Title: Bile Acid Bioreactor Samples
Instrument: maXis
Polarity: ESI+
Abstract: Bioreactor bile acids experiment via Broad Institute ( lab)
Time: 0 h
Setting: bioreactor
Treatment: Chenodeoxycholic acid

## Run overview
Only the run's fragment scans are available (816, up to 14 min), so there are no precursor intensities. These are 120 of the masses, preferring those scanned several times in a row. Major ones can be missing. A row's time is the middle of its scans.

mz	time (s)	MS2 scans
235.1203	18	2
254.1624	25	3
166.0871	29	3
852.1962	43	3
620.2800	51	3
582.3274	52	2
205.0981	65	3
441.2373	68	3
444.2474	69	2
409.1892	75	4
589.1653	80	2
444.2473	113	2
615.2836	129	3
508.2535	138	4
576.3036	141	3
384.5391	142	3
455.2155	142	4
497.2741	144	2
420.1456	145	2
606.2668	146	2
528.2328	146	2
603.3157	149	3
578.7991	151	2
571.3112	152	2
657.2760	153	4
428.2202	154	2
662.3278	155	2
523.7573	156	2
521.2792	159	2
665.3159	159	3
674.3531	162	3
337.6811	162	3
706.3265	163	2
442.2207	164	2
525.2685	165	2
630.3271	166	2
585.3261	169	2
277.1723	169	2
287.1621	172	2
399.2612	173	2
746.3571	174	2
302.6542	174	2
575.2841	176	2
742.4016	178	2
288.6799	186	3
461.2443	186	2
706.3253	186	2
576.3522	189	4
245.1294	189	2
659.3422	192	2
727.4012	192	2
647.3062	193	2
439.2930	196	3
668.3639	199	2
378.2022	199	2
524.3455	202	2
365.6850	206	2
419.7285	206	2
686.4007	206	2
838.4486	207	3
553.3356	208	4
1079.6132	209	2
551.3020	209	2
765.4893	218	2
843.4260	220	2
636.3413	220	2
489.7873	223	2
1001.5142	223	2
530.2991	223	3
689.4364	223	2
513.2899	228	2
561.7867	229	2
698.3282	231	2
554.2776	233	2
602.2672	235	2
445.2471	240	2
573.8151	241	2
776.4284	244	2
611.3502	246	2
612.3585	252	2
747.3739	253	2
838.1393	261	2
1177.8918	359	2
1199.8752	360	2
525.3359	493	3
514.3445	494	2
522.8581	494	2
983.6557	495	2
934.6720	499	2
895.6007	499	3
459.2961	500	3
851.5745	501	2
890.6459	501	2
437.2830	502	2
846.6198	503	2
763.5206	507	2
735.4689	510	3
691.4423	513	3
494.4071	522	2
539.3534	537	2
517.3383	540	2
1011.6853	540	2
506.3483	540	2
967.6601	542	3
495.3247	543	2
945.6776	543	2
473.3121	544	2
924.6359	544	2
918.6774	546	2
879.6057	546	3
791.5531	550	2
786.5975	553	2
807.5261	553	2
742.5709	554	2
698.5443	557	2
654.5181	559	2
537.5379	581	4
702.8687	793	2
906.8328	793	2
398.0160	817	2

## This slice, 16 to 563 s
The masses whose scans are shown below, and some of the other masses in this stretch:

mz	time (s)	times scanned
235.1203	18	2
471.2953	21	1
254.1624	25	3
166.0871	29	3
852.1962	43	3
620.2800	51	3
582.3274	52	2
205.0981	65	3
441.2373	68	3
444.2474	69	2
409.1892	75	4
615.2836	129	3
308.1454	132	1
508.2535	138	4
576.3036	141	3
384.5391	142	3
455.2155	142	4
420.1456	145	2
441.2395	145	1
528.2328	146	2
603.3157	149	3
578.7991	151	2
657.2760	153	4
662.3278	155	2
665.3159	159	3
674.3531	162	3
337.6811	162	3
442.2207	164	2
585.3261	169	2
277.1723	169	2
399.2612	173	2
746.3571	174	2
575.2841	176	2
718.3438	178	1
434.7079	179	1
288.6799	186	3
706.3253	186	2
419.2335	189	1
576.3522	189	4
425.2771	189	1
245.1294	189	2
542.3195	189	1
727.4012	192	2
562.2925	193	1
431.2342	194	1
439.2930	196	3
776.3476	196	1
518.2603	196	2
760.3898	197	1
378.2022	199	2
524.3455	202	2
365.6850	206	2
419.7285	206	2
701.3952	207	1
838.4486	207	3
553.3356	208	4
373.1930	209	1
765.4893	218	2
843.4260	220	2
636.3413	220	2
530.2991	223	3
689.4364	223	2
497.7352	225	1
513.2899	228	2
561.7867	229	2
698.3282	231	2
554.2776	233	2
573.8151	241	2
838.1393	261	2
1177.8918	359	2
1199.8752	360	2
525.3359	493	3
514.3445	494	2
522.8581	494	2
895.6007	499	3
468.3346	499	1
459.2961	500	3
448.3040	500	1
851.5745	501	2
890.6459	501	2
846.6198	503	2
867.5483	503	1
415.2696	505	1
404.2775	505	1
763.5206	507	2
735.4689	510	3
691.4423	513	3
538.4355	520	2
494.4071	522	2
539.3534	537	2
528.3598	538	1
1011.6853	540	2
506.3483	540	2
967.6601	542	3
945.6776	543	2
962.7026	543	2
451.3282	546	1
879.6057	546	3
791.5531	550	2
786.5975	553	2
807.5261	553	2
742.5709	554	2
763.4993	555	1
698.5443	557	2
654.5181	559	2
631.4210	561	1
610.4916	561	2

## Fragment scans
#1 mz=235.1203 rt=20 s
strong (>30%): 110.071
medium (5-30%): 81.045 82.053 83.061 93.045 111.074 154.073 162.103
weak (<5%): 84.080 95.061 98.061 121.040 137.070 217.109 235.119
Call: C11H14N4O2, [M+H]+: Cyclo(his-pro) or an isomer (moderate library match). O=C1NC(Cc2cnc[nH]2)C(=O)N2CCCC12. Compound class: Carboxylic acids and derivatives.
Annotated peaks:
  235.119 = C11H15N4O2+ precursor
  217.109 = C11H13N4O+ (loss of H2O)
  162.103 = C9H12N3+ (loss of C2H3NO2)
  137.070 = C7H9N2O+ (loss of C4H6N2O)
  121.040 = C6H5N2O+
  110.071 = C5H8N3+
  98.061 = C5H8NO+
  95.061 = C5H7N2+
  93.045 = C5H5N2+
  83.061 = C4H7N2+
  81.045 = C4H5N2+

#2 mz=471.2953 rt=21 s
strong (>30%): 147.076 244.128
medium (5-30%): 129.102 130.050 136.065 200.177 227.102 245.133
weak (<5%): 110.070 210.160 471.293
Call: Tentative composition C21H39N6O6+.
Annotated peaks:
  471.293 = C21H39N6O6+ precursor
  244.128 = C10H18N3O4+
  210.160 = C11H20N3O+
  200.177 = C10H22N3O+
  147.076 = C5H11N2O3+
  130.050 = C5H8NO3+
  129.102 = C6H13N2O+

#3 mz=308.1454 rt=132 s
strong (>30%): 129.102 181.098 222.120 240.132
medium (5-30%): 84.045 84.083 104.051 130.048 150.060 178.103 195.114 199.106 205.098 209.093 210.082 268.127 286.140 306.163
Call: Ranked ion formulas (unconfirmed): C11H22N3O7+, score 0.11. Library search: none.

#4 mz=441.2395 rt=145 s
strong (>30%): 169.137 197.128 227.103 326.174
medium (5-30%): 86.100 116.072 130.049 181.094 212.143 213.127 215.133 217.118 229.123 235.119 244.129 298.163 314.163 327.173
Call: By mass alone: 116.072 C5H10NO2+. No confident formula. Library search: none.

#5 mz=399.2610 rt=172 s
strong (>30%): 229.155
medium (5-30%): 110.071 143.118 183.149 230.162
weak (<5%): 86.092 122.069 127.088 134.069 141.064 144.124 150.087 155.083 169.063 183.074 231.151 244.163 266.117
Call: Likely formula C19H34N4O5 ([M+H]+, ion C19H35N4O5+).
Annotated peaks:
  229.155 = C11H21N2O3+
  183.149 = C10H19N2O+
  143.118 = C7H15N2O+
  110.071 = C5H8N3+
Structure candidates for C19H34N4O5 [M+H]+, most likely first:
  CCC(C)C(NC(=O)C1CCCN1C(=O)C(NC(=O)C(C)N)C(C)C)C(=O)O (18%)
  other (82%)

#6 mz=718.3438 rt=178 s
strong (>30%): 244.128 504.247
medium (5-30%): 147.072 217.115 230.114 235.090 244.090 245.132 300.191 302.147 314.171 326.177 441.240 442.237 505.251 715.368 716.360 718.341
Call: No confident formula. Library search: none.

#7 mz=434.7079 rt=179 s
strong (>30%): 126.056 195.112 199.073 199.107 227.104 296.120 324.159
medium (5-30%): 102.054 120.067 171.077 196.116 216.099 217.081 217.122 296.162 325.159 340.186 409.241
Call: By mass alone: 102.054 C4H8NO2+. No confident formula. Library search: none.

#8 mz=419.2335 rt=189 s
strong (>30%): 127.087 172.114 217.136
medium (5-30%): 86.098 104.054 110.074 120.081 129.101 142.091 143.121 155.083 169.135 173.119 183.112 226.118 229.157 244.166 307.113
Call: Likely formula C18H34N4O5S ([M+H]+, ion C18H35N4O5S+).
Annotated peaks:
  244.166 = C11H22N3O3+
  226.118 = C10H16N3O3+
  183.112 = C9H15N2O2+
  172.114 = C9H18NS+
  169.135 = C9H17N2O+
  155.083 = C7H11N2O2+
  129.101 = C6H13N2O+
  127.087 = C6H11N2O+
  120.081 = C8H10N+
  104.054 = C4H10NS+
  86.098 = C5H12N+
Structure candidates for C18H34N4O5S [M+H]+, most likely first:
  CSCCC(N)C(=O)NC(CC(C)C)C(=O)NCC(=O)NC(C(=O)O)C(C)C (in silico) (7%)
  CCC(C)C(NC(=O)C(N)CCSC)C(=O)NCC(=O)NC(C(=O)O)C(C)C (in silico) (4%)
  other (89%)

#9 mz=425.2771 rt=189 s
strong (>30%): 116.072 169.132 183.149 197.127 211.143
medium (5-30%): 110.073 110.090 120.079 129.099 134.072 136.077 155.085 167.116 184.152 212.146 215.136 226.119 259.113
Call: Likely formula C21H36N4O5 ([M+H]+, ion C21H37N4O5+).
Annotated peaks:
  226.119 = C10H16N3O3+
  211.143 = C11H19N2O2+
  197.127 = C10H17N2O2+
  183.149 = C10H19N2O+
  169.132 = C9H17N2O+
  167.116 = C9H15N2O+
  155.085 = C12H11+
  136.077 = C8H10NO+
  134.072 = C7H8N3+
  116.072 = C5H10NO2+
Structure candidates for C21H36N4O5 [M+H]+, most likely first:
  CC(C)CC(N)C(=O)N1CCCC1C(=O)NC(C(=O)N1CCCC1C(=O)O)C(C)C (in silico) (14%)
  CCC(C)C(N)C(=O)N1CCCC1C(=O)NC(C(=O)N1CCCC1C(=O)O)C(C)C (in silico) (4%)
  other (82%)

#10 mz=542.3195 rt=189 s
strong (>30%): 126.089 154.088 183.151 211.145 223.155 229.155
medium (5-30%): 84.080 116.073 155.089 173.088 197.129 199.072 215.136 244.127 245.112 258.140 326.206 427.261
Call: Ion formula C22H49NNaO12+; adduct and structure open. Another ion of the same compound would help confirm this.
Annotated peaks:
  223.155 = C10H23O5+
  154.088 = C8H12NO2+
  126.089 = C5H13NNaO+
  84.080 = C5H10N+

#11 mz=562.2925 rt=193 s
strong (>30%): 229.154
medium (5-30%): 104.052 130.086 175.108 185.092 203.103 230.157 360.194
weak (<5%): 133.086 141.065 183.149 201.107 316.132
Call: Likely formula C24H43N5O8S ([M+H]+, ion C24H44N5O8S+).
Annotated peaks:
  229.154 = C11H21N2O3+
  203.103 = C8H15N2O4+
  185.092 = C8H13N2O3+
  175.108 = C7H15N2O3+
  130.086 = C6H12NO2+
  104.052 = C4H10NS+

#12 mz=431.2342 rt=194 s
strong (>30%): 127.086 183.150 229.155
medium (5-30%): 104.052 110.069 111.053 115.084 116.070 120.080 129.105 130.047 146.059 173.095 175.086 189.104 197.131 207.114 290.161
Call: By mass alone: 116.070 C5H10NO2+. No confident formula. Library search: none.

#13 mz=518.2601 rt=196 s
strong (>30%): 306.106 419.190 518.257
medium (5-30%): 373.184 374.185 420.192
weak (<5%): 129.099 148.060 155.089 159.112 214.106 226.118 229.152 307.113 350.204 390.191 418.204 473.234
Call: Likely formula C23H37N5O7 ([M+Na]+, ion C23H37N5NaO7+). Likely class: Polypeptides.
Annotated peaks:
  518.257 = C23H37N5NaO7+ precursor
  473.234 = C22H34N4NaO6+ (loss of CH3NO)
Structure candidates for C23H37N5O7 [M+Na]+, most likely first:
  CCC(C)C(NC(=O)C1CCCN1C(=O)CNC(=O)C1CCC(=O)N1)C(=O)NC(C(=O)O)C(C)C (in silico) (15%)
  CC(C)CC(NC(=O)C1CCCN1C(=O)CNC(=O)C1CCC(=O)N1)C(=O)NC(C(=O)O)C(C)C (in silico) (7%)
  other (78%)

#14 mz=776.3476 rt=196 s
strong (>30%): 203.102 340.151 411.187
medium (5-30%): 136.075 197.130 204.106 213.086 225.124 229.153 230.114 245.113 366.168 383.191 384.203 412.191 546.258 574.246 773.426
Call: Likely formula C35H49N7O13 ([M+H]+, ion C35H50N7O13+). Likely class: Polypeptides.
Annotated peaks:
  229.153 = C11H21N2O3+
  225.124 = C11H17N2O3+
  197.130 = C10H17N2O2+
  136.075 = C8H10NO+

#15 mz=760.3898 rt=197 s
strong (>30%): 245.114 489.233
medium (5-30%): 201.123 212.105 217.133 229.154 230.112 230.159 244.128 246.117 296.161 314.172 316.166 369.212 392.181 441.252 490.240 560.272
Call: Likely formula C36H53N7O11 ([M+H]+, ion C36H54N7O11+).
Annotated peaks:
  229.154 = C11H21N2O3+
  217.133 = C13H17N2O+
  201.123 = C9H17N2O3+

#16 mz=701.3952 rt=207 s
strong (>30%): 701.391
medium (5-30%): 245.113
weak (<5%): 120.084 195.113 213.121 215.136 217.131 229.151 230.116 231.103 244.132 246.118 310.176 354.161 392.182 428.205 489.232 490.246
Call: Tentatively HO-PEG15-OH, OCCOCCOCCOCCOCCOCCOCCOCCOCCOCCOCCOCCOCCOCCOCCO (C30H62O16, [M+Na]+). Likely class: Organooxygen compounds. Another ion of the same compound would help confirm this.
Annotated peaks:
  701.391 = C30H62NaO16+ precursor
  231.103 = C14H15O3+

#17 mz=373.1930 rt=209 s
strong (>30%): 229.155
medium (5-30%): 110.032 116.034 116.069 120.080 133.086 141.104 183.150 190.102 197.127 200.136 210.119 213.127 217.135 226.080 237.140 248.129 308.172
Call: By mass alone: 116.069 C5H10NO2+, 116.034 C4H6NO3+. No confident formula. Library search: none.

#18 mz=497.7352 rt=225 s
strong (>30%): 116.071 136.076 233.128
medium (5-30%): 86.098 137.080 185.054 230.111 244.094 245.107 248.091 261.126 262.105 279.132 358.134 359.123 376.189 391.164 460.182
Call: By mass alone: 116.071 C5H10NO2+, 86.098 C5H12N+. No confident formula. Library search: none.

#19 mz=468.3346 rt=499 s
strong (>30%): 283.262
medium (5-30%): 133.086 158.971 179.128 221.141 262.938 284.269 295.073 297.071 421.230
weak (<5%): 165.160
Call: Ranked ion formulas (unconfirmed): C26H46NO6+, score 0.14. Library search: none.

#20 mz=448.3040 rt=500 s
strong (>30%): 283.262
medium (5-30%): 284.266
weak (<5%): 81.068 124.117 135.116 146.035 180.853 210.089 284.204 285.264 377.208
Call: Tentative composition C26H42NO5+. A better scan would help confirm this.
Annotated peaks:
  283.262 = C18H35O2+

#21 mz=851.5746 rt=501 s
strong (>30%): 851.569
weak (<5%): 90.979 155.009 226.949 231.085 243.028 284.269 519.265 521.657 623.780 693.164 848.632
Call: [M+Na]+ of C42H84O15; a weak lead is CCCCCCCCCCCCCCCC(=O)OCCOCCOCCOCCOCCOCCOCCOCCOCCOCCOCCOCCOCCO or something close to it. Another ion of the same compound would help confirm this.
Annotated peaks:
  851.569 = C42H84NaO15+ precursor
  519.265 = C21H43O14+

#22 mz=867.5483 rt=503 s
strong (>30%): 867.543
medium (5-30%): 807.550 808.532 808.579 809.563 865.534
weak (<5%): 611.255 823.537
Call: Elutes with scan 21, and together they fit one molecule, C42H84O15, as [M+Na]+ there and [M+K]+ here. So this ion is probably C42H84KO15+.

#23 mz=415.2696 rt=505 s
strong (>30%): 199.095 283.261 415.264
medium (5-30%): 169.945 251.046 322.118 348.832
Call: Ranked ion formulas (unconfirmed): C22H39O7+, score 0.15. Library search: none.

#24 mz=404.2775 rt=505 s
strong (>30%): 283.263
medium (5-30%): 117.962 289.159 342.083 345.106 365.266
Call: Ranked ion formulas (unconfirmed): C24H38NO4+, score 0.16. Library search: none.

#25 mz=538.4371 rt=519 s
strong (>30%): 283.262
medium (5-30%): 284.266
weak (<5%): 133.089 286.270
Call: [M+NH4]+ of C28H56O8; probably CCCCCCCCCCCCCCCC(=O)OCCOCCOCCOCCOCCOCCO or a near isomer. Likely class: Fatty Acyls.
Annotated peaks:
  283.262 = C18H35O2+

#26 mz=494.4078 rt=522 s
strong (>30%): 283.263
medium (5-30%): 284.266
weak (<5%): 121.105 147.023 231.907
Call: Ion formula C26H56NO7+; adduct and structure open. A better scan would help confirm this. Much of the strong signal is not assigned to this ion.

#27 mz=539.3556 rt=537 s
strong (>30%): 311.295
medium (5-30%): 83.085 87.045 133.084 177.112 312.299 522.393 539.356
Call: By mass alone: 87.045 C4H7O2+, 83.085 C6H11+. Ranked ion formulas (unconfirmed): C30H51O8+, score 0.23. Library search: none.

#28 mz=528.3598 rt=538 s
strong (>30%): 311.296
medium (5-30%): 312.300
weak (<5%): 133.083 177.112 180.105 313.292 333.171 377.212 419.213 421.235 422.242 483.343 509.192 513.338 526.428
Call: Tentative composition C25H54NO8S+.
Annotated peaks:
  311.296 = C20H39O2+
Structure candidates for C25H50O8S [M+NH4]+, most likely first:
  CCCCCCCCCCCCCCCCCC(=O)OCCOCC(O)COCCS(=O)(=O)O (in silico) (15%)
  other (85%)

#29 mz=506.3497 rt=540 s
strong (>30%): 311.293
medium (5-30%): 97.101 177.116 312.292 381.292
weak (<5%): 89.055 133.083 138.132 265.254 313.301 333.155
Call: By mass alone: 97.101 C7H13+. Ranked ion formulas (unconfirmed): C29H48NO6+, score 0.25. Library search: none.

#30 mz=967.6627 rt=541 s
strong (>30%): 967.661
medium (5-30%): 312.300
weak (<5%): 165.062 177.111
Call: Likely formula C48H96O17 ([M+Na]+, ion C48H96NaO17+). Another ion of the same compound would help confirm this.
Annotated peaks:
  967.661 = C48H96NaO17+ precursor
  177.111 = C8H17O4+

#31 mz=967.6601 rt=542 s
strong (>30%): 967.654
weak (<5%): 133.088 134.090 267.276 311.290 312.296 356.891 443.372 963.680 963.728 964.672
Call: Tentative composition C48H96NaO17+. Another ion of the same compound would help confirm this.

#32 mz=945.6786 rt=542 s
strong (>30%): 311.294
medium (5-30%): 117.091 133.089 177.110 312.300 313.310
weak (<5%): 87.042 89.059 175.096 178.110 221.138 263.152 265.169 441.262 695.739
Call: Comes out with scan 30, and the two masses fit one molecule, C48H96O17, as [M+Na]+ there and [M+H]+ here. So this ion is probably C48H97O17+.
Annotated peaks:
  313.310 = C20H41O2+
  311.294 = C20H39O2+
  177.110 = C8H17O4+
  117.091 = C6H13O2+

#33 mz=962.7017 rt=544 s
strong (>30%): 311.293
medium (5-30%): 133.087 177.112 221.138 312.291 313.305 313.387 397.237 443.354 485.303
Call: Comes out with scan 30, and together they fit one molecule, C48H96O17, as [M+Na]+ there and [M+NH4]+ here. The ion is then C48H100NO17+.
Annotated peaks:
  485.303 = C33H41O3+
  443.354 = C29H47O3+
  397.237 = C25H33O4+
  312.291 = C19H38NO2+
  311.293 = C20H39O2+
  221.138 = C10H21O5+
  177.112 = C8H17O4+
  133.087 = C6H13O3+

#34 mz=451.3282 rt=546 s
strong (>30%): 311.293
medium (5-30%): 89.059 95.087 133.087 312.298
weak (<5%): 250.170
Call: By mass alone: 95.087 C7H11+, 89.059 C4H9O2+. Ranked ion formulas (unconfirmed): C24H43N4O4+, score 0.10. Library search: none.

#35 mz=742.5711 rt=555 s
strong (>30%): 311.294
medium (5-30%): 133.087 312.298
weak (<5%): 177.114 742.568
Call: [M+NH4]+ of C38H76O12; a weak lead is CCCCCCCCCCCCCCCCCC(=O)OCCOCCOCCOCCOCCOCCOCCOCCOCCOCCO or something close to it. Likely class: Fatty Acyls.
Annotated peaks:
  742.568 = C38H80NO12+ precursor
  311.294 = C20H39O2+
  133.087 = C6H13O3+

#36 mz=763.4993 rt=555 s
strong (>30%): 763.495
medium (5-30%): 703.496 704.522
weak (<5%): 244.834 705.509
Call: Appears at about the same time as scan 35, and the two masses fit one molecule, C38H76O12, as [M+NH4]+ there and [M+K]+ here. So this ion is probably C38H76KO12+.

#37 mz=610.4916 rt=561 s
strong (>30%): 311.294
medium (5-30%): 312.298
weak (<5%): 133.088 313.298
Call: [M+NH4]+ of C32H64O9; a weak lead is CCCCCCCCCCCCCCCCCC(=O)OCCOCCOCCOCCOCCOCCOCCO or something close to it. Likely class: Fatty Acyls.
Annotated peaks:
  311.294 = C20H39O2+

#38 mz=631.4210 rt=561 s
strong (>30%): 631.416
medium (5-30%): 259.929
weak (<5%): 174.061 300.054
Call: Elutes with scan 37, and together they fit one molecule, C32H64O9, as [M+NH4]+ there and [M+K]+ here. So this ion is probably C32H64KO9+.

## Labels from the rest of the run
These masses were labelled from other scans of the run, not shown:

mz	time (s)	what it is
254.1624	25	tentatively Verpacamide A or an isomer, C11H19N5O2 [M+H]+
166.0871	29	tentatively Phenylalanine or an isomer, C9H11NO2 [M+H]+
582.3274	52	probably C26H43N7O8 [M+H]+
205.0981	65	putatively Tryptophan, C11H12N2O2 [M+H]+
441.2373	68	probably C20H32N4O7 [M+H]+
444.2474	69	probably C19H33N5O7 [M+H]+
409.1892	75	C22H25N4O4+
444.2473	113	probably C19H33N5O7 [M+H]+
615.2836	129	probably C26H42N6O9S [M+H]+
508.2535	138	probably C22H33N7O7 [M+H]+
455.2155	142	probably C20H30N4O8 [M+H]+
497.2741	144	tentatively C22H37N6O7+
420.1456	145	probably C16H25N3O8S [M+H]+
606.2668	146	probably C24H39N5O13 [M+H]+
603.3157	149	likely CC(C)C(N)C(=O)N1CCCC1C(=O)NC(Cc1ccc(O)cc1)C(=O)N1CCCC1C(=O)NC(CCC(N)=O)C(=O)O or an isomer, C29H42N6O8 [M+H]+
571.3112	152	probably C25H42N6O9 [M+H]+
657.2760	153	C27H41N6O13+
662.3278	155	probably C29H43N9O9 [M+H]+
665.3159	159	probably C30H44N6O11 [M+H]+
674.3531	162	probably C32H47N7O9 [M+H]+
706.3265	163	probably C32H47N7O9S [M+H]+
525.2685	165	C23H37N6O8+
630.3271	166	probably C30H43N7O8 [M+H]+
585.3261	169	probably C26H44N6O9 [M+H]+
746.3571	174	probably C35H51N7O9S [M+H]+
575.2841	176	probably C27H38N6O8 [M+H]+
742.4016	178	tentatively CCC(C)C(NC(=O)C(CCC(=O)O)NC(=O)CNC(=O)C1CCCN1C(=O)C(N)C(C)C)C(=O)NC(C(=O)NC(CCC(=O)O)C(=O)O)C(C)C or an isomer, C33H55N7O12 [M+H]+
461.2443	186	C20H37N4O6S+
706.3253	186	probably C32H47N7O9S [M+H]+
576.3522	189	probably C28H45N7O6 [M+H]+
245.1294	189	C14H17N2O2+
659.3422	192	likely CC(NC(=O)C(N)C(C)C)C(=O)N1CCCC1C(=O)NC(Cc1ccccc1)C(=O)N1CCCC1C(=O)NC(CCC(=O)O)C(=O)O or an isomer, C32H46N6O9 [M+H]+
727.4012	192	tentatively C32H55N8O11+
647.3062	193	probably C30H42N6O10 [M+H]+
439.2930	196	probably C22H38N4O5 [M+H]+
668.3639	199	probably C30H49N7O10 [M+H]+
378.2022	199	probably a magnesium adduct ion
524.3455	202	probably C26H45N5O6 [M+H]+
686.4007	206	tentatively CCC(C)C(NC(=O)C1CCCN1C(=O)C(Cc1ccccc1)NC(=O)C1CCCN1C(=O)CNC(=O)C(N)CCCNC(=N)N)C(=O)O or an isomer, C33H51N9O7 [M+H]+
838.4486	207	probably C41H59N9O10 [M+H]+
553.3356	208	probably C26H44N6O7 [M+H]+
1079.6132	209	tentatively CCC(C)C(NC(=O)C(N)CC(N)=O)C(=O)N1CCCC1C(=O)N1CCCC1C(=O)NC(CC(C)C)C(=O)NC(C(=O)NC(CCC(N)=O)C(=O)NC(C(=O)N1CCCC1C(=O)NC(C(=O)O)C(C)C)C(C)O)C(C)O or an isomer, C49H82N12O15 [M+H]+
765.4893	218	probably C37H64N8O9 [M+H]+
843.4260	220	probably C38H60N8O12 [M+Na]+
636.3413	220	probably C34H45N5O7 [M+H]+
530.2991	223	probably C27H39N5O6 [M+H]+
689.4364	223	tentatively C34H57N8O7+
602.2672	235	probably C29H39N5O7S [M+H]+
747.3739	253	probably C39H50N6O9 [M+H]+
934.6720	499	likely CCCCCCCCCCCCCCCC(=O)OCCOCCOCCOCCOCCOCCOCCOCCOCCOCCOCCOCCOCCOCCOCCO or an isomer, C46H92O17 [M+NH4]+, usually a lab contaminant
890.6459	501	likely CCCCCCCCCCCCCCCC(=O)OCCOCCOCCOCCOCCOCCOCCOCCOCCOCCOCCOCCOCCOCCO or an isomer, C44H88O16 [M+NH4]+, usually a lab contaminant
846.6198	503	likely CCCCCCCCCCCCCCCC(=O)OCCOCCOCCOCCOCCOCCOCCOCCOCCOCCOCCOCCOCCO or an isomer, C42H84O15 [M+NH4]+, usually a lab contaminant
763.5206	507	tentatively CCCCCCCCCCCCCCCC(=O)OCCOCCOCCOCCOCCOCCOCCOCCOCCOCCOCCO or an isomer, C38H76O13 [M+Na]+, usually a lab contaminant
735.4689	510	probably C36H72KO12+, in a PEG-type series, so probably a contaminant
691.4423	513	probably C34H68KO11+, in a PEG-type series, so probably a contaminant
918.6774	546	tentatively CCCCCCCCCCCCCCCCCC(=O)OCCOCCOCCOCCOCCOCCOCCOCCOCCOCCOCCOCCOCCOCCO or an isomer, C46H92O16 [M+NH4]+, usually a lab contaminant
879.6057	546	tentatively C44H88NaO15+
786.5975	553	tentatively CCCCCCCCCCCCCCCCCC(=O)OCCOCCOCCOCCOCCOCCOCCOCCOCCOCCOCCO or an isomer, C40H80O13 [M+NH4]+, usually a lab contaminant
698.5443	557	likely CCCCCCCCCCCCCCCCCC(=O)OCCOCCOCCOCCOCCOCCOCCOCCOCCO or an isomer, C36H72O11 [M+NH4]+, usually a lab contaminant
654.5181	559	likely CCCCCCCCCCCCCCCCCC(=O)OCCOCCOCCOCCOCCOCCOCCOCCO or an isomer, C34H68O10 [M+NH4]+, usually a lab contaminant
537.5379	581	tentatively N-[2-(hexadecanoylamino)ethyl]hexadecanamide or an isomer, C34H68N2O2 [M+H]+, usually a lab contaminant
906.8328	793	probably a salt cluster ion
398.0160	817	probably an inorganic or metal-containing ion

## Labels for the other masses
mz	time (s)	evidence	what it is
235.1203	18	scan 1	tentatively Cyclo(his-pro) or an isomer, C11H14N4O2 [M+H]+
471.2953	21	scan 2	tentatively C21H39N6O6+
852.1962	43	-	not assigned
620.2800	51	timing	probably [M+K]+ of the molecule that gives 582.3274 (C26H43N7O8)
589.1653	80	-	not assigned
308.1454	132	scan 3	not assigned
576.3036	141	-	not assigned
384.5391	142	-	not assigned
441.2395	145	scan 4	not assigned
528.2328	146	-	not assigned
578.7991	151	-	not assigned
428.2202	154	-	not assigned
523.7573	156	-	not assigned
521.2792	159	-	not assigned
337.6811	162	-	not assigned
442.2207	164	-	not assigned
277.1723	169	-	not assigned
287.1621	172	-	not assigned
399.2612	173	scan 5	probably C19H34N4O5 [M+H]+
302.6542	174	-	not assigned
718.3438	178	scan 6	not assigned
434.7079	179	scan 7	not assigned
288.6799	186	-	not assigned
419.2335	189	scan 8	probably C18H34N4O5S [M+H]+
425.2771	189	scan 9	probably C21H36N4O5 [M+H]+
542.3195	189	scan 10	probably C22H49NNaO12+
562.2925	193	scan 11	probably C24H43N5O8S [M+H]+
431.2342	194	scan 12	not assigned
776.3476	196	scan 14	probably C35H49N7O13 [M+H]+
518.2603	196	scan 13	probably C23H37N5O7 [M+Na]+
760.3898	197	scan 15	probably C36H53N7O11 [M+H]+
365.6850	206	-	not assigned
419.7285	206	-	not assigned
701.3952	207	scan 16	tentatively HO-PEG15-OH, C30H62O16 [M+Na]+, usually a lab contaminant
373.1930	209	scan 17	not assigned
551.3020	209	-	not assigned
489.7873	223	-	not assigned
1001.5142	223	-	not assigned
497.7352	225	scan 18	not assigned
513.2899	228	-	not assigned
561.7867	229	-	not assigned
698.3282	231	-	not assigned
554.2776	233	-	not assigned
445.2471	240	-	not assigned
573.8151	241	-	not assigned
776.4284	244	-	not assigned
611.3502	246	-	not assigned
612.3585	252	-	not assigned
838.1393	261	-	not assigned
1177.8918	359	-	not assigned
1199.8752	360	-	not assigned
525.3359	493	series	probably an ethoxylated polymer, one of a series with steps of C2H4O
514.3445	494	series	probably an ethoxylated polymer, one of a series with steps of C2H4O
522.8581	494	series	probably an ethoxylated polymer, one of a series with steps of C2H4O
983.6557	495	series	probably an ethoxylated polymer, one of a series with steps of C2H4O
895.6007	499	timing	probably [M+Na]+ of the molecule that gives 890.6459 (C44H88O16), usually a lab contaminant
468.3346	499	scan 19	not assigned
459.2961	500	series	probably an ethoxylated polymer, one of a series with steps of C2H4O
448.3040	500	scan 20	tentatively C26H42NO5+, in a PEG-type series, so probably a contaminant
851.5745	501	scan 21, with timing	probably [M+Na]+ of the molecule that gives 846.6198 (C42H84O15), usually a lab contaminant
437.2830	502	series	probably an ethoxylated polymer, one of a series with steps of C2H4O
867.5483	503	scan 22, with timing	probably [M+K]+ of the molecule that gives 846.6198 (C42H84O15), usually a lab contaminant
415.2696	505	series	probably an ethoxylated polymer, one of a series with steps of C2H4O
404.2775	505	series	probably an ethoxylated polymer, one of a series with steps of C2H4O
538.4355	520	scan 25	likely CCCCCCCCCCCCCCCC(=O)OCCOCCOCCOCCOCCOCCO or an isomer, C28H56O8 [M+NH4]+, usually a lab contaminant
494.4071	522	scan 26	probably C26H56NO7+ (the spectrum may be mixed), in a PEG-type series, so probably a contaminant
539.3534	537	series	probably an ethoxylated polymer, one of a series with steps of C2H4O
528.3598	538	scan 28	tentatively C25H54NO8S+, in a PEG-type series, so probably a contaminant
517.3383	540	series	probably an ethoxylated polymer, one of a series with steps of C2H4O
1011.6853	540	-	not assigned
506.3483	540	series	probably an ethoxylated polymer, one of a series with steps of C2H4O
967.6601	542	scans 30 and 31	probably C48H96O17 [M+Na]+
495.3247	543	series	probably an ethoxylated polymer, one of a series with steps of C2H4O
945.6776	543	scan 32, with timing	probably [M+H]+ of the molecule that gives 967.6601 (C48H96O17)
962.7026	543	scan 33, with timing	probably [M+NH4]+ of the molecule that gives 967.6601 (C48H96O17)
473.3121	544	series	probably an ethoxylated polymer, one of a series with steps of C2H4O
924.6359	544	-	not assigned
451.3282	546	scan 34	not assigned
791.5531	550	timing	probably [M+Na]+ of the molecule that gives 786.5975 (C40H80O13), usually a lab contaminant
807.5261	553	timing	probably [M+K]+ of the molecule that gives 786.5975 (C40H80O13), usually a lab contaminant
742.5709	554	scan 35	tentatively CCCCCCCCCCCCCCCCCC(=O)OCCOCCOCCOCCOCCOCCOCCOCCOCCOCCO or an isomer, C38H76O12 [M+NH4]+, usually a lab contaminant
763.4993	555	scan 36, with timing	probably [M+K]+ of the molecule that gives 742.5709 (C38H76O12), usually a lab contaminant
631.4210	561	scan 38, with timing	probably [M+K]+ of the molecule that gives 610.4916 (tentatively CCCCCCCCCCCCCCCCCC(=O)OCCOCCOCCOCCOCCOCCOCCO or an isomer), usually a lab contaminant
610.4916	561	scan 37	tentatively CCCCCCCCCCCCCCCCCC(=O)OCCOCCOCCOCCOCCOCCOCCO or an isomer, C32H64O9 [M+NH4]+, usually a lab contaminant
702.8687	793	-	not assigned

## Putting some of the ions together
- At 52 s, 2 masses probably come from one molecule, C26H43N7O8: 582.3274 [M+H]+ and 620.2800 [M+K]+.
- At 501 s, 2 masses probably come from one molecule, likely CCCCCCCCCCCCCCCC(=O)OCCOCCOCCOCCOCCOCCOCCOCCOCCOCCOCCOCCOCCOCCO or an isomer (C44H88O16), usually a lab contaminant: 890.6459 [M+NH4]+ and 895.6007 [M+Na]+.
- At 503 s, 3 masses probably come from one molecule, likely CCCCCCCCCCCCCCCC(=O)OCCOCCOCCOCCOCCOCCOCCOCCOCCOCCOCCOCCOCCO or an isomer (C42H84O15), usually a lab contaminant: 846.6198 [M+NH4]+, 851.5745 [M+Na]+ and 867.5483 [M+K]+.
- At 542 s, 3 masses probably come from one molecule, C48H96O17: 967.6601 [M+Na]+, 945.6776 [M+H]+ and 962.7026 [M+NH4]+.
- At 553 s, 3 masses probably come from one molecule, tentatively CCCCCCCCCCCCCCCCCC(=O)OCCOCCOCCOCCOCCOCCOCCOCCOCCOCCOCCO or an isomer (C40H80O13), usually a lab contaminant: 786.5975 [M+NH4]+, 791.5531 [M+Na]+ and 807.5261 [M+K]+.
- At 554 s, 2 masses probably come from one molecule, tentatively CCCCCCCCCCCCCCCCCC(=O)OCCOCCOCCOCCOCCOCCOCCOCCOCCOCCO or an isomer (C38H76O12), usually a lab contaminant: 742.5709 [M+NH4]+ and 763.4993 [M+K]+.
- At 561 s, 2 masses probably come from one molecule, tentatively CCCCCCCCCCCCCCCCCC(=O)OCCOCCOCCOCCOCCOCCOCCO or an isomer (C32H64O9), usually a lab contaminant: 610.4916 [M+NH4]+ and 631.4210 [M+K]+.